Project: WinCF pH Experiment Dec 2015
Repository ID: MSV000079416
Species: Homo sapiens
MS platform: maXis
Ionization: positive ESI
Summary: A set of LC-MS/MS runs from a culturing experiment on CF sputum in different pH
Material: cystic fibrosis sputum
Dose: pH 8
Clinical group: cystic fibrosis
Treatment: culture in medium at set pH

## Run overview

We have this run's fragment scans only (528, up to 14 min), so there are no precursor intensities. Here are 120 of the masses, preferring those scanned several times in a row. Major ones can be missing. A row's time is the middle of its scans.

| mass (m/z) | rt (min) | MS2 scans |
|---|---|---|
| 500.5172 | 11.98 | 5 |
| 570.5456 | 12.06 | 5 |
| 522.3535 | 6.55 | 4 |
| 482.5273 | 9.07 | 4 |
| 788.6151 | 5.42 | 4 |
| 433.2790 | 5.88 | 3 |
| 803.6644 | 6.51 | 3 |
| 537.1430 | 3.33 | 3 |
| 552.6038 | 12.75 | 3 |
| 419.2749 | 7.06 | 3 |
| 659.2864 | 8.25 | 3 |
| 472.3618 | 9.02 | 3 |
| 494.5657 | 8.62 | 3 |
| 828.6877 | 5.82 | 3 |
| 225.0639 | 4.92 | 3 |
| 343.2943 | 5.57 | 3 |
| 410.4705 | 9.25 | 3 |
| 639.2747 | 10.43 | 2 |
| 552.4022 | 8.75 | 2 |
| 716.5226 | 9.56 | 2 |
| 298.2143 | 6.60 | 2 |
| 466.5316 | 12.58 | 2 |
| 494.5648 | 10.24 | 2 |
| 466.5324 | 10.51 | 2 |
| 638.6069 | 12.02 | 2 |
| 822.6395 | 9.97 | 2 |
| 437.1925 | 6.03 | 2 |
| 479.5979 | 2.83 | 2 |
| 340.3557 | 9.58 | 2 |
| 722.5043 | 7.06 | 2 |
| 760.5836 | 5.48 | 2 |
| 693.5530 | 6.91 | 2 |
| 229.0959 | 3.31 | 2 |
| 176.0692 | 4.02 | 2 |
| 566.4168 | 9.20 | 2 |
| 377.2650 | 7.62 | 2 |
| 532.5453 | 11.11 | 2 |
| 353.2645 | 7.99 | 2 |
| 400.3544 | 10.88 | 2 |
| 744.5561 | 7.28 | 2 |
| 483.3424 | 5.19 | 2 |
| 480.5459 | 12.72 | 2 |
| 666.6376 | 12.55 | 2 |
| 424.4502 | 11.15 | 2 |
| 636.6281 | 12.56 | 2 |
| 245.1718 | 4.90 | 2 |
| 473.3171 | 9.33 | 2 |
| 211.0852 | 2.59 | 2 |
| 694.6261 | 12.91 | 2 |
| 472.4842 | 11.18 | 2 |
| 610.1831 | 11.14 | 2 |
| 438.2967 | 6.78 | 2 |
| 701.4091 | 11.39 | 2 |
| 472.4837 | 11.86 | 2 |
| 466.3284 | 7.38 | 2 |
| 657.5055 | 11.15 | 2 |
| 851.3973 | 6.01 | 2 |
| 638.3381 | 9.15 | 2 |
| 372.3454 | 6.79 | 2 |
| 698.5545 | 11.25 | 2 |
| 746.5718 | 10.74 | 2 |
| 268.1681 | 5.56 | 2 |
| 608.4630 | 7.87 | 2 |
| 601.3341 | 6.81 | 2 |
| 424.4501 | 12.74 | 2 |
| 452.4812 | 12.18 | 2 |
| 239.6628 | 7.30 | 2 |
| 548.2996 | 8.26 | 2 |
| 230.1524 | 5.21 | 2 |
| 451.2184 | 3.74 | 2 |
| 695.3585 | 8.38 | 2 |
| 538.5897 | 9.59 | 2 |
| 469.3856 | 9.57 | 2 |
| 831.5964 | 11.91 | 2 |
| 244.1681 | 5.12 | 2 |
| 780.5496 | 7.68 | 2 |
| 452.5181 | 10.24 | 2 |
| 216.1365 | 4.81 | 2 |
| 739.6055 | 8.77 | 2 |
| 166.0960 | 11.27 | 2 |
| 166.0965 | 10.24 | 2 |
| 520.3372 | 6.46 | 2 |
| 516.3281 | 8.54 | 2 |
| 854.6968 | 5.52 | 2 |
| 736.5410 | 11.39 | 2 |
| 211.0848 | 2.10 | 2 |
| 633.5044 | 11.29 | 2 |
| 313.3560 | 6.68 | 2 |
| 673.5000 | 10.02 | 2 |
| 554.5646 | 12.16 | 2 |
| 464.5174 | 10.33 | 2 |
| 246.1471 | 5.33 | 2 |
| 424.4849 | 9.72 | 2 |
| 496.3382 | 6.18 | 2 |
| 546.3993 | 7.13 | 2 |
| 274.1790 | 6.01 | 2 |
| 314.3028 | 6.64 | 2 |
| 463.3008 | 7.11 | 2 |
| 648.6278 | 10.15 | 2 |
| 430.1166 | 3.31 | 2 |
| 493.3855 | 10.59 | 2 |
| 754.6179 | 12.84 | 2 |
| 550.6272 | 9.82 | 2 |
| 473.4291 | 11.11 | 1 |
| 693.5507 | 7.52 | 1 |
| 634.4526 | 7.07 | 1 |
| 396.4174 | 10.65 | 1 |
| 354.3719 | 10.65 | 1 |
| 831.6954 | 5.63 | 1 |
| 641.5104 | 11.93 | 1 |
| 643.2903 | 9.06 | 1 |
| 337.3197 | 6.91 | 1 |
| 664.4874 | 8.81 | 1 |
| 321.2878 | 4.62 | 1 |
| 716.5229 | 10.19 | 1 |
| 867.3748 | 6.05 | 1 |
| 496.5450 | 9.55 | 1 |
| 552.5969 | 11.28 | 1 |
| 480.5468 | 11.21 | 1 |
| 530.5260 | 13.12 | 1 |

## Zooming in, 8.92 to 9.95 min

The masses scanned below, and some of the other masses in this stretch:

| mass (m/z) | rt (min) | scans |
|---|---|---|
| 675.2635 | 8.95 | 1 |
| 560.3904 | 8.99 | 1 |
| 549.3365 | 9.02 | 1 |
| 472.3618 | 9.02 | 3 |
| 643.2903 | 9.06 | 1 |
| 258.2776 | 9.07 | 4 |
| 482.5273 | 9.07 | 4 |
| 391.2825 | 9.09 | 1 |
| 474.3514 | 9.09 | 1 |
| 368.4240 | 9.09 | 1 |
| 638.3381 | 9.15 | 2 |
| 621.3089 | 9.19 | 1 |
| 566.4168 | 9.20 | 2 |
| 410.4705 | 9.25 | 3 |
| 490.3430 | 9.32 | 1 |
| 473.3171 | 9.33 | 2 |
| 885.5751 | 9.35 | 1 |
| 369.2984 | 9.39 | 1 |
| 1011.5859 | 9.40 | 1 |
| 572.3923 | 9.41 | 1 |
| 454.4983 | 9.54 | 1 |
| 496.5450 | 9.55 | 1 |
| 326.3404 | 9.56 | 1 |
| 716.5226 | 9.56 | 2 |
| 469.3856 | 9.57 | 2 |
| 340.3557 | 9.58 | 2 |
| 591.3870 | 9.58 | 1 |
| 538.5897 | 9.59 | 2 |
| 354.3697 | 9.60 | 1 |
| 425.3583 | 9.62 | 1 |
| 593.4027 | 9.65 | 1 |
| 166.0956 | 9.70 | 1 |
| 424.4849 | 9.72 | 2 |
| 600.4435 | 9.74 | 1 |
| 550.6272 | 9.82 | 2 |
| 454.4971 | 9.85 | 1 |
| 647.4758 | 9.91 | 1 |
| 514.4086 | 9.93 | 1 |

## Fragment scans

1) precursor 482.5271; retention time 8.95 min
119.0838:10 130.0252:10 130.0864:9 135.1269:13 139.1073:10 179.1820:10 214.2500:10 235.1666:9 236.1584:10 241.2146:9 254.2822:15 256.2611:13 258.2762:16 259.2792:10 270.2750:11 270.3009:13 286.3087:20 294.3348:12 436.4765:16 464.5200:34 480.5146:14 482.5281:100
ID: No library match. Formula: undetermined. Precursor loses H2O to 464.5200. Low-mass fragments fit 130.0864 C6H12NO2+.

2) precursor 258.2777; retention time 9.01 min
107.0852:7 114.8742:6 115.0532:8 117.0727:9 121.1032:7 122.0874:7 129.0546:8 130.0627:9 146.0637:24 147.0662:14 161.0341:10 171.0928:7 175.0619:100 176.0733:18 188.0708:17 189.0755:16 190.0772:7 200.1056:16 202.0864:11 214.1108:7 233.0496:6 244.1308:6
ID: Tentative composition C16H36NO+. Much of the strong signal is not assigned to this ion.

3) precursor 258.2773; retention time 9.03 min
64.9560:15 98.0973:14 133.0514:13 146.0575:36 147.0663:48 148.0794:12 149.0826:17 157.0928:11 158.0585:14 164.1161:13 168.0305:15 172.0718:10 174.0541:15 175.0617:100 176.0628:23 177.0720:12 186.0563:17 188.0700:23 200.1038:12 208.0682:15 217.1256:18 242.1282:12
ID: Tentative composition C16H36NO+. Much of the strong signal is not assigned to this ion.

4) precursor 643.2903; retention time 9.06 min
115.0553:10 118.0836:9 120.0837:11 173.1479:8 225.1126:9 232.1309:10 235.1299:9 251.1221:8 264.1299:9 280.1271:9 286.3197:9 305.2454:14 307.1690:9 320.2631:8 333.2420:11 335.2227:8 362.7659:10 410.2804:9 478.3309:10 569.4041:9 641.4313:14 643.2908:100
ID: Tentative composition C33H50NaO7P2+. This ion alone may not settle the call.

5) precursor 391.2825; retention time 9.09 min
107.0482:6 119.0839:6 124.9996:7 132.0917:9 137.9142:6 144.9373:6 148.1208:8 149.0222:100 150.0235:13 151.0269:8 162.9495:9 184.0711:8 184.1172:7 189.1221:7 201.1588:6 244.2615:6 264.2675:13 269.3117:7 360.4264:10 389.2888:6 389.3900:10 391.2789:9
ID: C24H39O4+; most likely C24H38O4 as [M+H]+. No structure assigned. Estimated probability 0.88. Likely class: Benzene and substituted derivatives.
Possible structures for C24H38O4 [M+H]+ (probability):
  6% Dioctyl Phthalate, CCCCCCCCOC(=O)c1ccccc1C(=O)OCCCCCCCC
  3% 2-O-octan-3-yl 1-O-octyl benzene-1,2-dicarboxylate, CCCCCCCCOC(=O)c1ccccc1C(=O)OC(CC)CCCCC
  3% Di-n-2-propylpentylphthalate, CCCC(CCC)COC(=O)c1ccccc1C(=O)OCC(CCC)CCC
  88% something else
Assigned peaks:
  391.2789: C24H39O4+ (precursor)
  149.0222: C8H5O3+
  107.0482: C7H7O+

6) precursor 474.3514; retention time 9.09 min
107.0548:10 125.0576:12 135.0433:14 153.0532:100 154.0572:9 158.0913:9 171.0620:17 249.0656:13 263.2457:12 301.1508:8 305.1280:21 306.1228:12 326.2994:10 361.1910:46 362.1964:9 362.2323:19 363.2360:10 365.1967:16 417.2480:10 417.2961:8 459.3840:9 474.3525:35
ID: Tentative composition C29H48NO4+. This scan alone may not settle the call.

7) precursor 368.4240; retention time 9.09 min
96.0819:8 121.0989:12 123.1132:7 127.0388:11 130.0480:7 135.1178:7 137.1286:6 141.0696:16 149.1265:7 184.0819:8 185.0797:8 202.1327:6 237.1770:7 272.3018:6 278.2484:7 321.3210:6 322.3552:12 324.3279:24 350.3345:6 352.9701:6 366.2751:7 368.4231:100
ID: Tentative composition C25H54N+. This scan alone may not settle the call.

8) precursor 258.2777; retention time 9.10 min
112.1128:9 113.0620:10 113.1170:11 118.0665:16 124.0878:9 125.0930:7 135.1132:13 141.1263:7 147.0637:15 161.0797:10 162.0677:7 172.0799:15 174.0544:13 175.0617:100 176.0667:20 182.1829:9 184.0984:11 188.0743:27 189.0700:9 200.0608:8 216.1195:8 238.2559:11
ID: Tentative composition C16H36NO+. Much of the strong signal is not assigned to this ion.

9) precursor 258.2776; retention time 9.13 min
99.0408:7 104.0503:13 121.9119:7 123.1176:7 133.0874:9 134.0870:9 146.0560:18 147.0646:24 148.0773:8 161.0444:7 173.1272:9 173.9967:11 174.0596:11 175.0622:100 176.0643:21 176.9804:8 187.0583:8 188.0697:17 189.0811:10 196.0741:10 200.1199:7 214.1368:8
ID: Tentative composition C16H36NO+. Much of the strong signal is not assigned to this ion.

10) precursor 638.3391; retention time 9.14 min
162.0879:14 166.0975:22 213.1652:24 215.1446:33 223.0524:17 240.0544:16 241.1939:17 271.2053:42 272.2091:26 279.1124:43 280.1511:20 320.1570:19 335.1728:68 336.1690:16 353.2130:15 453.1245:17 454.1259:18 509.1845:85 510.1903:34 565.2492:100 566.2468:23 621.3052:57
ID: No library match. Formula: undetermined.

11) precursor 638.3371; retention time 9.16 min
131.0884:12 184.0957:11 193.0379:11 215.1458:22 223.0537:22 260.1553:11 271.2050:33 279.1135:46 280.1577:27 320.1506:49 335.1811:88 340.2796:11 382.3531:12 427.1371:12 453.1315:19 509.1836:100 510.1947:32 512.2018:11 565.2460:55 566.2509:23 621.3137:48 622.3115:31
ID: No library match. Formula: undetermined. Precursor loses NH3 to 621.3137.

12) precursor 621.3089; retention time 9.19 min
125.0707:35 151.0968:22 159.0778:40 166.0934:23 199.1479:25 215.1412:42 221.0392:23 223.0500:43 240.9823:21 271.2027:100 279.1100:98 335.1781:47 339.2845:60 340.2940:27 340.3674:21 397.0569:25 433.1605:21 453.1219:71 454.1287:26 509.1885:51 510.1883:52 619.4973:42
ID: Tentative composition C33H51O7P2+. This scan alone may not settle the call. Estimated probability 0.69.
Possible structures for C33H50O7P2 [M+H]+ (probability):
  18% CC(C)(C)c1ccc(OP2OCC3(CO2)COP(=O)(Oc2ccc(C(C)(C)C)cc2C(C)(C)C)OC3)c(C(C)(C)C)c1
  82% something else
Assigned peaks:
  510.1883: C25H36O7P2+•
  454.1287: C21H28O7P2+•
  453.1219: C21H27O7P2+
  397.0569: C17H19O7P2+
  279.1100: C8H25O6P2+
  271.2027: C19H27O+
  240.9823: C9H7O4P2+
  215.1412: C15H19O+
  199.1479: C15H19+
  151.0968: C6H15O4+

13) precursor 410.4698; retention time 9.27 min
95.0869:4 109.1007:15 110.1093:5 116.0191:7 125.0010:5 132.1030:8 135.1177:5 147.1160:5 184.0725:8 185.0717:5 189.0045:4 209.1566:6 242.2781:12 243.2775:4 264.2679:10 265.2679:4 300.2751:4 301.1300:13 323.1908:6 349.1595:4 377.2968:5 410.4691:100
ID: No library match. Formula: undetermined. Low-mass fragments fit 147.1160 C11H15+, 109.1007 C8H13+.

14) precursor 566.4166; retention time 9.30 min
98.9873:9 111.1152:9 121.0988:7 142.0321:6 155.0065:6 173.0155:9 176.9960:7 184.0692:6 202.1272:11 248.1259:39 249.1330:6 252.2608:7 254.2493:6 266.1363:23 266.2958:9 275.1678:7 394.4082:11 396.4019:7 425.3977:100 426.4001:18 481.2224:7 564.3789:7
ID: Tentative composition C29H61NO7P+. Estimated probability 0.84. Likely class: Glycerophospholipids.
Assigned peaks:
  425.3977: C27H53O3+
  266.1363: C14H20NO4+
  248.1259: C14H18NO3+

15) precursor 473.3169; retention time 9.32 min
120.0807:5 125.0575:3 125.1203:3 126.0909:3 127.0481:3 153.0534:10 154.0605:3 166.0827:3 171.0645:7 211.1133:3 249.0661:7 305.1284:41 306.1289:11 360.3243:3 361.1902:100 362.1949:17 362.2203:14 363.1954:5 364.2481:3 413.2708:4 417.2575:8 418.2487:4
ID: Tentative composition C29H46O3P+. Estimated probability 0.72. Likely class: Benzene and substituted derivatives. This scan alone may not settle the call.
Possible structures for C29H45O3P [M+H]+ (probability):
  19% bis(2,4-ditert-butylphenyl) methyl phosphite, COP(Oc1ccc(C(C)(C)C)cc1C(C)(C)C)Oc1ccc(C(C)(C)C)cc1C(C)(C)C
  10% CC(C)(C)c1ccc(OP(C)(=O)Oc2ccc(C(C)(C)C)cc2C(C)(C)C)c(C(C)(C)C)c1
  71% something else
Assigned peaks:
  361.1902: C21H30O3P+
  305.1284: C17H22O3P+
  249.0661: C13H14O3P+

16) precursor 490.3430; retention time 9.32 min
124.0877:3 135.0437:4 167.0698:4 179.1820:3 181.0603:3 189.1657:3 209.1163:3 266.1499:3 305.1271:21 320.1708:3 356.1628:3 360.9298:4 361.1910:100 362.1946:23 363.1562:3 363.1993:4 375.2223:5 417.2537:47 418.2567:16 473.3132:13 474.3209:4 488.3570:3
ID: Tentative composition C29H49NO3P+. Estimated probability 0.52.
Possible structures for C29H45O3P [M+NH4]+ (probability):
  24% CC(C)(C)c1ccc(OP(C)(=O)Oc2ccc(C(C)(C)C)cc2C(C)(C)C)c(C(C)(C)C)c1
  7% bis(2,4-ditert-butylphenyl) methyl phosphite, COP(Oc1ccc(C(C)(C)C)cc1C(C)(C)C)Oc1ccc(C(C)(C)C)cc1C(C)(C)C
  69% something else
Assigned peaks:
  473.3132: C29H46O3P+ loss of NH3
  417.2537: C25H38O3P+ loss of C4H11N
  361.1910: C21H30O3P+
  305.1271: C17H22O3P+

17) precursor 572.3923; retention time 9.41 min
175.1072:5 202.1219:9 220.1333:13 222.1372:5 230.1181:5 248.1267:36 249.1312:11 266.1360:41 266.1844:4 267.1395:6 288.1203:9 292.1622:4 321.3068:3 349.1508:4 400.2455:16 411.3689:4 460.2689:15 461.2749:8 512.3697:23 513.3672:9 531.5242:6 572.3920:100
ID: Tentative composition C32H55NNaO6+. Estimated probability 0.51.
Assigned peaks:
  572.3920: C32H55NNaO6+ (precursor)
  512.3697: C30H51NNaO4+ loss of C2H4O2
  461.2749: C24H40NNaO6+•
  400.2455: C22H35NNaO4+
  248.1267: C14H18NO3+
  230.1181: C14H16NO2+
  220.1333: C13H18NO2+
  202.1219: C13H16NO+

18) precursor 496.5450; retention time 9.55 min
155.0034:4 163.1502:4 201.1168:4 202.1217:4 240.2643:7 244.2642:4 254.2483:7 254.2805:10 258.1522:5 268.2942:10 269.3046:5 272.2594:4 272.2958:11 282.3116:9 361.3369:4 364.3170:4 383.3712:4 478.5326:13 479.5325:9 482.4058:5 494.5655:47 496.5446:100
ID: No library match. Formula: undetermined.

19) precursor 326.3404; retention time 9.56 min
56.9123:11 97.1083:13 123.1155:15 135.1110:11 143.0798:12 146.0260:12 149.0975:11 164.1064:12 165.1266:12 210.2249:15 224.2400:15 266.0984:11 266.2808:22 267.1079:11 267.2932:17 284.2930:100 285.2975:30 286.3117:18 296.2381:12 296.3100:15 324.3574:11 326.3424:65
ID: Tentative composition C21H44NO+.

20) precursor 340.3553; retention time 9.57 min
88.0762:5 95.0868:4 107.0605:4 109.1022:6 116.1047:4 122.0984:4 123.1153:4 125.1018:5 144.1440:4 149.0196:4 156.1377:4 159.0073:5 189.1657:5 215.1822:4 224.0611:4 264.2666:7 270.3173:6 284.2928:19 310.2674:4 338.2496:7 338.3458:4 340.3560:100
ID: Tentative composition C22H46NO+.

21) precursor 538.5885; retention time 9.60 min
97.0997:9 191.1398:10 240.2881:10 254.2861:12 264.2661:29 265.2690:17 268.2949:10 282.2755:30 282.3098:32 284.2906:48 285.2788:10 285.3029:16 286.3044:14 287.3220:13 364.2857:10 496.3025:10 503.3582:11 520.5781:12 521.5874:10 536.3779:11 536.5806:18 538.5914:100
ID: Tentative composition C36H76NO+.

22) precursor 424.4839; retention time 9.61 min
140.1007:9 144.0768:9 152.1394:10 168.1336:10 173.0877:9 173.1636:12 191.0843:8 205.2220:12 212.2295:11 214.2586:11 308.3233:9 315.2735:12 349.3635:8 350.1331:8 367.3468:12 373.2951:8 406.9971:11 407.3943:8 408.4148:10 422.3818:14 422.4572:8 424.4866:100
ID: Tentative composition C29H62N+. This scan alone may not settle the call. Much of the strong signal is not assigned to this ion.

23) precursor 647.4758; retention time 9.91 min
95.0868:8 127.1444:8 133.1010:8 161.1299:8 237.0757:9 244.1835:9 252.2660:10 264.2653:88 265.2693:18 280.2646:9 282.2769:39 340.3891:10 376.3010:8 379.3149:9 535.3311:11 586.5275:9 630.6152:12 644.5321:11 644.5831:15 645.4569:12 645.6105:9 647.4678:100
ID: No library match. Formula: undetermined. Low-mass fragments fit 133.1010 C10H13+.

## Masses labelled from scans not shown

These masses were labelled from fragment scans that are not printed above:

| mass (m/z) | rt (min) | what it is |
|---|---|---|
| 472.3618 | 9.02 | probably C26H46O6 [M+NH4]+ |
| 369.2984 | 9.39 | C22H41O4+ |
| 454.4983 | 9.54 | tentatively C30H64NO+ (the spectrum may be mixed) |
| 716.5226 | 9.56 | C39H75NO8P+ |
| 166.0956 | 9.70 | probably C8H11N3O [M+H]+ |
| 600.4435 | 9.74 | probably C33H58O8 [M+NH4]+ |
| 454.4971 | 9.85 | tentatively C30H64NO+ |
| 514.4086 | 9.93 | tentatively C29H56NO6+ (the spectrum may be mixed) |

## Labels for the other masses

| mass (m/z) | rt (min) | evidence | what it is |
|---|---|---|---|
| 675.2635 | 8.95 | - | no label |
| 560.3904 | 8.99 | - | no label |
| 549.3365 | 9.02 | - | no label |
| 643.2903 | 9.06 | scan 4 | tentatively C33H50NaO7P2+ |
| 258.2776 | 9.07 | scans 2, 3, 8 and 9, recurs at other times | tentatively C16H36NO+ (the spectrum may be mixed) (perhaps background, or a peak's tail) |
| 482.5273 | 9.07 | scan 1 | no label |
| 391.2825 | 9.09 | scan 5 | probably C24H38O4 [M+H]+ |
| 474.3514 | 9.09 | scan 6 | tentatively C29H48NO4+ |
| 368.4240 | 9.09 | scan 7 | tentatively C25H54N+ |
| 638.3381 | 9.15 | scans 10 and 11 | no label |
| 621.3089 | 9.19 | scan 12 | tentatively C33H51O7P2+ |
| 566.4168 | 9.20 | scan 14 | tentatively C29H61NO7P+ |
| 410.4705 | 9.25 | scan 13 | no label |
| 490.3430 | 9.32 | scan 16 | tentatively C29H49NO3P+ |
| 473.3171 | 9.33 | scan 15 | tentatively C29H46O3P+ |
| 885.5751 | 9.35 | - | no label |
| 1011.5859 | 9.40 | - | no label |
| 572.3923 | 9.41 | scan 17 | tentatively C32H55NNaO6+ |
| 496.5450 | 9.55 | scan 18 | no label |
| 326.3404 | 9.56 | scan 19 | tentatively C21H44NO+ |
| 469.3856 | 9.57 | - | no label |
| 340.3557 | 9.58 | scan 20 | tentatively C22H46NO+ |
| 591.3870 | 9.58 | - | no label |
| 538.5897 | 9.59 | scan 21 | tentatively C36H76NO+ |
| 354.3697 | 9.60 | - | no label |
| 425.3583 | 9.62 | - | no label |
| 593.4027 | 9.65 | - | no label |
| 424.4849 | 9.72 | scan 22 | tentatively C29H62N+ (the spectrum may be mixed) |
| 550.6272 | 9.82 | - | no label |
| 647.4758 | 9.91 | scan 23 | no label |